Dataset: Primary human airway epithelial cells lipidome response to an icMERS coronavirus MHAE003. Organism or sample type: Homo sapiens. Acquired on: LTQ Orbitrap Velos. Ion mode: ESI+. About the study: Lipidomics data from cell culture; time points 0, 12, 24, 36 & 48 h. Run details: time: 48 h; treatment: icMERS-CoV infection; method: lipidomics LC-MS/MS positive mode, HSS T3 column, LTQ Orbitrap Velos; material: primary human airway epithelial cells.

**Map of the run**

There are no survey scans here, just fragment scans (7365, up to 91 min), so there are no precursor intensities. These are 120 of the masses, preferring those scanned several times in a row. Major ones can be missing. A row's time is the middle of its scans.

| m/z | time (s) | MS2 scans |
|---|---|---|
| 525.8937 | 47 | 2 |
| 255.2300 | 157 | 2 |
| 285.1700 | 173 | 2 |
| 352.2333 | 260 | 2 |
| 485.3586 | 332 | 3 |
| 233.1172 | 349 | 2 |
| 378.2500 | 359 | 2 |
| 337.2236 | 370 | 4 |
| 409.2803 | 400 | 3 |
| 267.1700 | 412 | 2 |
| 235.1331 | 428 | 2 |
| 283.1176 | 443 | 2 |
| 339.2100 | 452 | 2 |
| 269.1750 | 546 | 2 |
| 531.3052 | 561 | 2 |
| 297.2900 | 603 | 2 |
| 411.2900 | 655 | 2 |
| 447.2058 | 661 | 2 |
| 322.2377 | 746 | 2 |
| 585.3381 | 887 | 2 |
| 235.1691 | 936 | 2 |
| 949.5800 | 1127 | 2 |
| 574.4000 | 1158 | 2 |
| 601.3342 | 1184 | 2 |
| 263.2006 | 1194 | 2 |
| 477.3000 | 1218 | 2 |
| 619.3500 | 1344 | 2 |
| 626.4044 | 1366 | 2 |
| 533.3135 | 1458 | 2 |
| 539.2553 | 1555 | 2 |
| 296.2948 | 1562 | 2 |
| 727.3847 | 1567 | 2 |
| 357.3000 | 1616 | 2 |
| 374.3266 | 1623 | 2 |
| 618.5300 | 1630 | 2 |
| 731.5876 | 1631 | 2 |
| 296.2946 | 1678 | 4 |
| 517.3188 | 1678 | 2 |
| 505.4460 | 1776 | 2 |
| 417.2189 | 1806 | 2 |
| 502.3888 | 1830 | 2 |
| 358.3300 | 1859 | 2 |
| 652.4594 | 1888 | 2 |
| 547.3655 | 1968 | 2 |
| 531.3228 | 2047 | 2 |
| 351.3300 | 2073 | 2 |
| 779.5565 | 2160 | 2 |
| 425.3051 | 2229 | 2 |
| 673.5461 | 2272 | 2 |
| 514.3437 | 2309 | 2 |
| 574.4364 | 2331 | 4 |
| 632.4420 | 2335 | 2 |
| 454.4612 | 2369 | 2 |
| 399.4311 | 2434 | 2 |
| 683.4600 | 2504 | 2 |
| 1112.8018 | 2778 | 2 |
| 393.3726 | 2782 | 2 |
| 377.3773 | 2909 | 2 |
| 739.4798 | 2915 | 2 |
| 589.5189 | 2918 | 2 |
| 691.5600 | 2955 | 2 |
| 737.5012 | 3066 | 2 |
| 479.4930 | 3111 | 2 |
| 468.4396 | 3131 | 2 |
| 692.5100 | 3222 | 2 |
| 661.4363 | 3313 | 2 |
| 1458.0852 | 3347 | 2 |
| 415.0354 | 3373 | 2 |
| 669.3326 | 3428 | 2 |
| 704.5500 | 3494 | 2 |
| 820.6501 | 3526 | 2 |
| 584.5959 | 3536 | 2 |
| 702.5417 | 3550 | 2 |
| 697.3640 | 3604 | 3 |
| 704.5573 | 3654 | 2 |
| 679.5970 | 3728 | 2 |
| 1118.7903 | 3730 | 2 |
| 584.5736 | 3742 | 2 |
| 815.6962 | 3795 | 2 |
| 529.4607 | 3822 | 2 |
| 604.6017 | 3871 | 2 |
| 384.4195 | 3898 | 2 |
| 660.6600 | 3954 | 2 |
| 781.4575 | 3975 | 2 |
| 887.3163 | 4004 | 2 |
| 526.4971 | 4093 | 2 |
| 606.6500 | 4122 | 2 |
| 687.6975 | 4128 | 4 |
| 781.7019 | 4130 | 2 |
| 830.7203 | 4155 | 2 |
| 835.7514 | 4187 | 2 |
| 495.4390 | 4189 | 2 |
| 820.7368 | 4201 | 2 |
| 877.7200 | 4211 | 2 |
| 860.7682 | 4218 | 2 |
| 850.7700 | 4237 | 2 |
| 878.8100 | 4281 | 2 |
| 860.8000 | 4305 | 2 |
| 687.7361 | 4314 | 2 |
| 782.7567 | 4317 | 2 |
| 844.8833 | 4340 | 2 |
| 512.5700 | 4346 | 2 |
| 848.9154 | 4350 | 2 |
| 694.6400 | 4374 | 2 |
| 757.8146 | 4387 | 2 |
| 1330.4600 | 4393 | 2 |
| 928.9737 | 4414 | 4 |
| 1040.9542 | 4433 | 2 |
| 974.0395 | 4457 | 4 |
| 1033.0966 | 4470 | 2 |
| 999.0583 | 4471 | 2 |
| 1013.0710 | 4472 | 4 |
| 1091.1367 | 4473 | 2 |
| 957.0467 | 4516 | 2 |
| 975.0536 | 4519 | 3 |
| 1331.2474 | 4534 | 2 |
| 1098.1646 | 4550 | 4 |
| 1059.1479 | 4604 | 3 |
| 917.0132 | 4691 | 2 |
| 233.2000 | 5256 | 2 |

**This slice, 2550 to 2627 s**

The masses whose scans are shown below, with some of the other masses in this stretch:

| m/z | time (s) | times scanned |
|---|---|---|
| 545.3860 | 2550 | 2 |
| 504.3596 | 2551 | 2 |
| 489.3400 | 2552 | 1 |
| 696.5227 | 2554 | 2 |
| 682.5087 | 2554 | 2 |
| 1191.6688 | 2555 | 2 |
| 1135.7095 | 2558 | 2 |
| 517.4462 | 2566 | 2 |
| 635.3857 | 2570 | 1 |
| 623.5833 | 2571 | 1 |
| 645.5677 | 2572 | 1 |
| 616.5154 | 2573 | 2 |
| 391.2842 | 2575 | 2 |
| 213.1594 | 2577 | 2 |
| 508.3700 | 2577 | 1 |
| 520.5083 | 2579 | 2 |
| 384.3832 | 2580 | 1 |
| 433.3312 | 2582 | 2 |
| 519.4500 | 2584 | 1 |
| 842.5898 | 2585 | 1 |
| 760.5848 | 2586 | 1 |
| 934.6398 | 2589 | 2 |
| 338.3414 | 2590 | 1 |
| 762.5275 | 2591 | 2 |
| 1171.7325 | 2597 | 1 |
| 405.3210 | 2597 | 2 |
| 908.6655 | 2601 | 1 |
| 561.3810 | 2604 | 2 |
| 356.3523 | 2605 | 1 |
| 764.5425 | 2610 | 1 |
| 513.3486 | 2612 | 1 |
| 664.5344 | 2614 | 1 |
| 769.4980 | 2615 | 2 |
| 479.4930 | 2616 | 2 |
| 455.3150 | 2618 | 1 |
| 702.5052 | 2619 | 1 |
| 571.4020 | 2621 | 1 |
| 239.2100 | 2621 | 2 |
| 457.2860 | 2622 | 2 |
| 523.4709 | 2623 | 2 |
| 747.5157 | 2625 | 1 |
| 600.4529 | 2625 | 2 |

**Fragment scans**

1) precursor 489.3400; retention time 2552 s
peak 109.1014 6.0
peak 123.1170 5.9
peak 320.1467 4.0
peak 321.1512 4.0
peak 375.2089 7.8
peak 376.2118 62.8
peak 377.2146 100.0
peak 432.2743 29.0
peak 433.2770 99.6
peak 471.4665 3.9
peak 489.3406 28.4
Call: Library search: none. Ranked ion formulas (unconfirmed): C26H49O8+ 0.36. Mass differences fit C4H8 to 433.2770. Low-mass fragments fit 123.1170 C9H15+, 109.1014 C8H13+.

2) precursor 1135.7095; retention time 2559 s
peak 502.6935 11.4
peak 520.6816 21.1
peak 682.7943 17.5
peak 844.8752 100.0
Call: Tentative composition C57H103N2O20+. This scan alone may not settle the call. Some main peaks are unassigned, so the spectrum may be mixed.

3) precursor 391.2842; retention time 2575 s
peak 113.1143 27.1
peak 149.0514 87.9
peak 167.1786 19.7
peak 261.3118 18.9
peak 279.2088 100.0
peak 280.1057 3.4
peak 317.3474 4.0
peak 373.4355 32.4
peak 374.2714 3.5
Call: Tentative composition C24H39O4+. Some main peaks are unassigned, so the spectrum may be mixed.

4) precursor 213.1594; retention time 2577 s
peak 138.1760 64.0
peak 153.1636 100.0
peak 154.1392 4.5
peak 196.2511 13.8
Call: Ion formula C11H21N2O2+; adduct and structure open. This scan alone may not settle the call.

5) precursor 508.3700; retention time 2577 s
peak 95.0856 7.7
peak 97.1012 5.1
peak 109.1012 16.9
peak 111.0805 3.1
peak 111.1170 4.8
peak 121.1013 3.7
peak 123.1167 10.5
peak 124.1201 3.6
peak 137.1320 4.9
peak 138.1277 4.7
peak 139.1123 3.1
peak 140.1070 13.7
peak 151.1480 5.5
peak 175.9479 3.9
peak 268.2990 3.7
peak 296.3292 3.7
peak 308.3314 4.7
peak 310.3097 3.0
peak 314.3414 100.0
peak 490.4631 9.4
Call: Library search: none. Formula: undetermined. Low-mass fragments fit 151.1480 C11H19+, 123.1167 C9H15+, 109.1012 C8H13+, 97.1012 C7H13+, 95.0856 C7H11+.

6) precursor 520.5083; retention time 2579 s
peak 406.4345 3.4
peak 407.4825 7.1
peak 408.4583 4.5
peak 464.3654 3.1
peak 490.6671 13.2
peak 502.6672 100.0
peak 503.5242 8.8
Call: Ion formula C34H66NO2+; adduct and structure open. This scan alone may not settle the call. Some main peaks are unassigned, so the spectrum may be mixed.

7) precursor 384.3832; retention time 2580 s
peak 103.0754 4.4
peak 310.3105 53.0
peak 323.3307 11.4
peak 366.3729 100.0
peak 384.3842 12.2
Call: A weak lead: NAE 22:0, C24H49NO2, [M+H]+. (p = 0.52).
Peak assignments: 103.0754: C5H11O2+; 310.3105: C20H40NO+; 323.3307: C22H43O+; 366.3729: C24H48NO+; 384.3842: C24H50NO2+ precursor

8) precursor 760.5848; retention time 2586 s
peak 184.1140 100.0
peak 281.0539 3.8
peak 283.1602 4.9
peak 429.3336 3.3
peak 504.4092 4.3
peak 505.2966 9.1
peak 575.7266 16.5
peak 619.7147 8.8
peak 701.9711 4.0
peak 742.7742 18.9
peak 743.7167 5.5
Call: Tentative composition C42H83NO8P+. This scan alone may not settle the call. Some main peaks are unassigned, so the spectrum may be mixed.

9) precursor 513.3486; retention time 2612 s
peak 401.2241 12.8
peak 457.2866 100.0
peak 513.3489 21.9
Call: Tentative composition C32H50O3P+. (p = 0.72).
Peak assignments: 401.2241: C24H34O3P+; 457.2866: C28H42O3P+; 513.3489: C32H50O3P+ precursor
Candidates for C32H49O3P [M+H]+, with the chance of each: CC(C)COp1oc2c(C(C)(C)C)cc(C(C)(C)C)cc2c2cc(C(C)(C)C)cc(C(C)(C)C)c2o1 0.12; CCCCOp1oc2c(C(C)(C)C)cc(C(C)(C)C)cc2c2cc(C(C)(C)C)cc(C(C)(C)C)c2o1 (in silico) 0.08; CC(C)COp1oc2c(CC(C)C)cc(CC(C)C)cc2c2cc(CC(C)C)cc(CC(C)C)c2o1 0.04; something else 0.76

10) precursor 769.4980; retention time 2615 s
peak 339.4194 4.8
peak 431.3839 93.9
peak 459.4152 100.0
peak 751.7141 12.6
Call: Tentative composition C40H75NaO10P+. Another ion of the same compound would help confirm this. (p = 0.73).
Peak assignments: 431.3839: C27H52NaO2+; 459.4152: C29H56NaO2+

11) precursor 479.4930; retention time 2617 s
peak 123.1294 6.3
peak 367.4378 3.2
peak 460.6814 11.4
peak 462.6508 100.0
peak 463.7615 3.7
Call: Ion formula C31H63N2O+; adduct and structure open. This scan alone may not settle the call. Some main peaks are unassigned, so the spectrum may be mixed.

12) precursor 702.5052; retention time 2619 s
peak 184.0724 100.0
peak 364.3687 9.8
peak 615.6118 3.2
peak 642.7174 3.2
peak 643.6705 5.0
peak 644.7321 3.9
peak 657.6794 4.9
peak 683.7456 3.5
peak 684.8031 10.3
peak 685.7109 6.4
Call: [M+H]+ of PC 30:2, C38H72NO8P (rule-based lipid annotation).
Peak assignments: 184.0724: C5H15NO4P+

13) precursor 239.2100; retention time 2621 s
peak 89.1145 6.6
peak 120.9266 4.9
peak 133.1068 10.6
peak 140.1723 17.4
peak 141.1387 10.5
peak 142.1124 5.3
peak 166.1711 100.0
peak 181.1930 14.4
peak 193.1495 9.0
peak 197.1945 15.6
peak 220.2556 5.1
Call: Ion formula C14H27N2O+; adduct and structure open. This scan alone may not settle the call. (p = 0.93).
Peak assignments: 141.1387: C8H17N2+

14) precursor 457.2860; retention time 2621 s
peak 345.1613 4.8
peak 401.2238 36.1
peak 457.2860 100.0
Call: Tentative composition C28H42O3P+. This scan alone may not settle the call. (p = 0.69).
Peak assignments: 345.1613: C20H26O3P+; 401.2238: C24H34O3P+; 457.2860: C28H42O3P+ precursor
Candidates for C28H41O3P [M+H]+, with the chance of each: CC(C)(C)c1cc(C(C)(C)C)c2op(O)oc3c(C(C)(C)C)cc(C(C)(C)C)cc3c2c1 0.17; something else 0.83

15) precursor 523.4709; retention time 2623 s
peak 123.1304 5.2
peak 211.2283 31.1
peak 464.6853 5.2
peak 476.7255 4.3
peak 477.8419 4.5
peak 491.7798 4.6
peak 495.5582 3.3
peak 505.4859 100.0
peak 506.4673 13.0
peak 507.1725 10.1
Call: Ion formula C33H63O4+; adduct and structure open. This scan alone may not settle the call.

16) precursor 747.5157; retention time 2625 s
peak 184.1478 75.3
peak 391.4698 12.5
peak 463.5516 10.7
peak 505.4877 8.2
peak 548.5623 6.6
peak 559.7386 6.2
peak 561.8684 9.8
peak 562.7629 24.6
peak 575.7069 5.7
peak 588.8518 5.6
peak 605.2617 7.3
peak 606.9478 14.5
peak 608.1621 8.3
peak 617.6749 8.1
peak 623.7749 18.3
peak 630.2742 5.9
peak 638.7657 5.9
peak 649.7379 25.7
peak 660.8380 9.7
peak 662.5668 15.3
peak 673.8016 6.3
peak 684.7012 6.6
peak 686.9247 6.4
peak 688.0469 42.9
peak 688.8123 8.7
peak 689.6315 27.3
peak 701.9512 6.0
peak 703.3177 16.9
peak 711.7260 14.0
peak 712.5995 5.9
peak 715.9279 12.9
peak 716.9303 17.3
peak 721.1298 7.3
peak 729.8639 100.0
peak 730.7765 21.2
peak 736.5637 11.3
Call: Tentative composition C40H76O10P+. Another ion of the same compound would help confirm this. Some main peaks are unassigned, so the spectrum may be mixed.

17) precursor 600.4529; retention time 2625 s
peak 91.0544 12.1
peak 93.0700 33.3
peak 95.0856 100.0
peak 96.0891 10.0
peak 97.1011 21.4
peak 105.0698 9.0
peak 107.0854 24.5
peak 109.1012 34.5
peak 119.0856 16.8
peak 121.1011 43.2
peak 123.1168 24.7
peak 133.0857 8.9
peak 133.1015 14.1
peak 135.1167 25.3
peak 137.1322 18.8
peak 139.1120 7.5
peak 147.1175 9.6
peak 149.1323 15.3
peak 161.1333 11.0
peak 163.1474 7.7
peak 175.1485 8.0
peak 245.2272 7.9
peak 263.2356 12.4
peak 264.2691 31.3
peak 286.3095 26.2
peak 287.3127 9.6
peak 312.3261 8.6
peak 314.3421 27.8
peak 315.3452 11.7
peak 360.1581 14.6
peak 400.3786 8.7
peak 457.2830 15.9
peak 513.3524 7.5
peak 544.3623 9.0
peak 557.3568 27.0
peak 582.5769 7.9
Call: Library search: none. Formula: undetermined. Low-mass fragments fit 161.1333 C12H17+, 149.1323 C11H17+, 147.1175 C11H15+, 137.1322 C10H17+, 135.1167 C10H15+, 133.1015 C10H13+, 123.1168 C9H15+, 121.1011 C9H13+, 119.0856 C9H11+, 109.1012 C8H13+, 107.0854 C8H11+, 105.0698 C8H9+, 97.1011 C7H13+, 95.0856 C7H11+, 93.0700 C7H9+, 91.0544 C7H7+.

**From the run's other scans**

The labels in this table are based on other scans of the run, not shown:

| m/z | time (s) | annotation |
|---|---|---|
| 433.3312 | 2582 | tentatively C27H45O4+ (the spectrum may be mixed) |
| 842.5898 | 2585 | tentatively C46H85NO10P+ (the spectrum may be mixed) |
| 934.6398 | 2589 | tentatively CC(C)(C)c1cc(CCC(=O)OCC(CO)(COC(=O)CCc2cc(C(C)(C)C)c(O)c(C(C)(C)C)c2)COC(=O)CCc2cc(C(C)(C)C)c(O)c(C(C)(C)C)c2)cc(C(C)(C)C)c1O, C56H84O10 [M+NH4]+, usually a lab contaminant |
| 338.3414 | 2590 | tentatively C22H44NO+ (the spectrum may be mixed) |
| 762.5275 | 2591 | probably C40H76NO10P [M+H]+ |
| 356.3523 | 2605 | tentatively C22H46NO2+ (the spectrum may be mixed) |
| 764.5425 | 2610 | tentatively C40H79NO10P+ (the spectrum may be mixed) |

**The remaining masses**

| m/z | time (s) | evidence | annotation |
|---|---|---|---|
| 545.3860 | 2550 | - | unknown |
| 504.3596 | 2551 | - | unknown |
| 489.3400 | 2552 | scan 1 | unknown |
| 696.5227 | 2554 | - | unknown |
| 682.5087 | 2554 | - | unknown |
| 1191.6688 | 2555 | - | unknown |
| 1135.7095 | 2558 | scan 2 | tentatively C57H103N2O20+ (the spectrum may be mixed) |
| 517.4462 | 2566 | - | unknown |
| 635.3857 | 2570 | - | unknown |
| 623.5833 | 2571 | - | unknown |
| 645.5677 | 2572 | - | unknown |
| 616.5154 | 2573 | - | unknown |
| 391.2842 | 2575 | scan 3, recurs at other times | tentatively C24H39O4+ (the spectrum may be mixed) (perhaps background, or a peak's tail) |
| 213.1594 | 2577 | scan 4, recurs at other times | probably C11H21N2O2+ (perhaps background, or a peak's tail) |
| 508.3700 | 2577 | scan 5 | unknown |
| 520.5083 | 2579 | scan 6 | probably C34H66NO2+ (the spectrum may be mixed) |
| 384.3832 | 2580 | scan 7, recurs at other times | tentatively NAE 22:0, C24H49NO2 [M+H]+ (perhaps background, or a peak's tail) |
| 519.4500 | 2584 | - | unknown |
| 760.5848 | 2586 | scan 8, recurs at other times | tentatively C42H83NO8P+ (the spectrum may be mixed) (perhaps background, or a peak's tail) |
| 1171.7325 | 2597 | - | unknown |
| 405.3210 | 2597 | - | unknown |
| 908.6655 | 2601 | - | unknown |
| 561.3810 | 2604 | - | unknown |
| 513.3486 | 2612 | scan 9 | tentatively C32H50O3P+ |
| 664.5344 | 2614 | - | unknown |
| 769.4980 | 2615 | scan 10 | tentatively C40H75NaO10P+ |
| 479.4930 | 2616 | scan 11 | probably C31H63N2O+ (the spectrum may be mixed) |
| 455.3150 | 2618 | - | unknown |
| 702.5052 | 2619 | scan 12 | PC 30:2, C38H72NO8P [M+H]+ |
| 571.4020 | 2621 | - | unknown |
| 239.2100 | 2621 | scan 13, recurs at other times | probably C14H27N2O+ (perhaps background, or a peak's tail) |
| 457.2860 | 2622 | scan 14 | tentatively C28H42O3P+ |
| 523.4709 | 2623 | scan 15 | probably C33H63O4+ |
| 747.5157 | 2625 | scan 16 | tentatively C40H76O10P+ (the spectrum may be mixed) |
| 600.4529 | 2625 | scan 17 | unknown |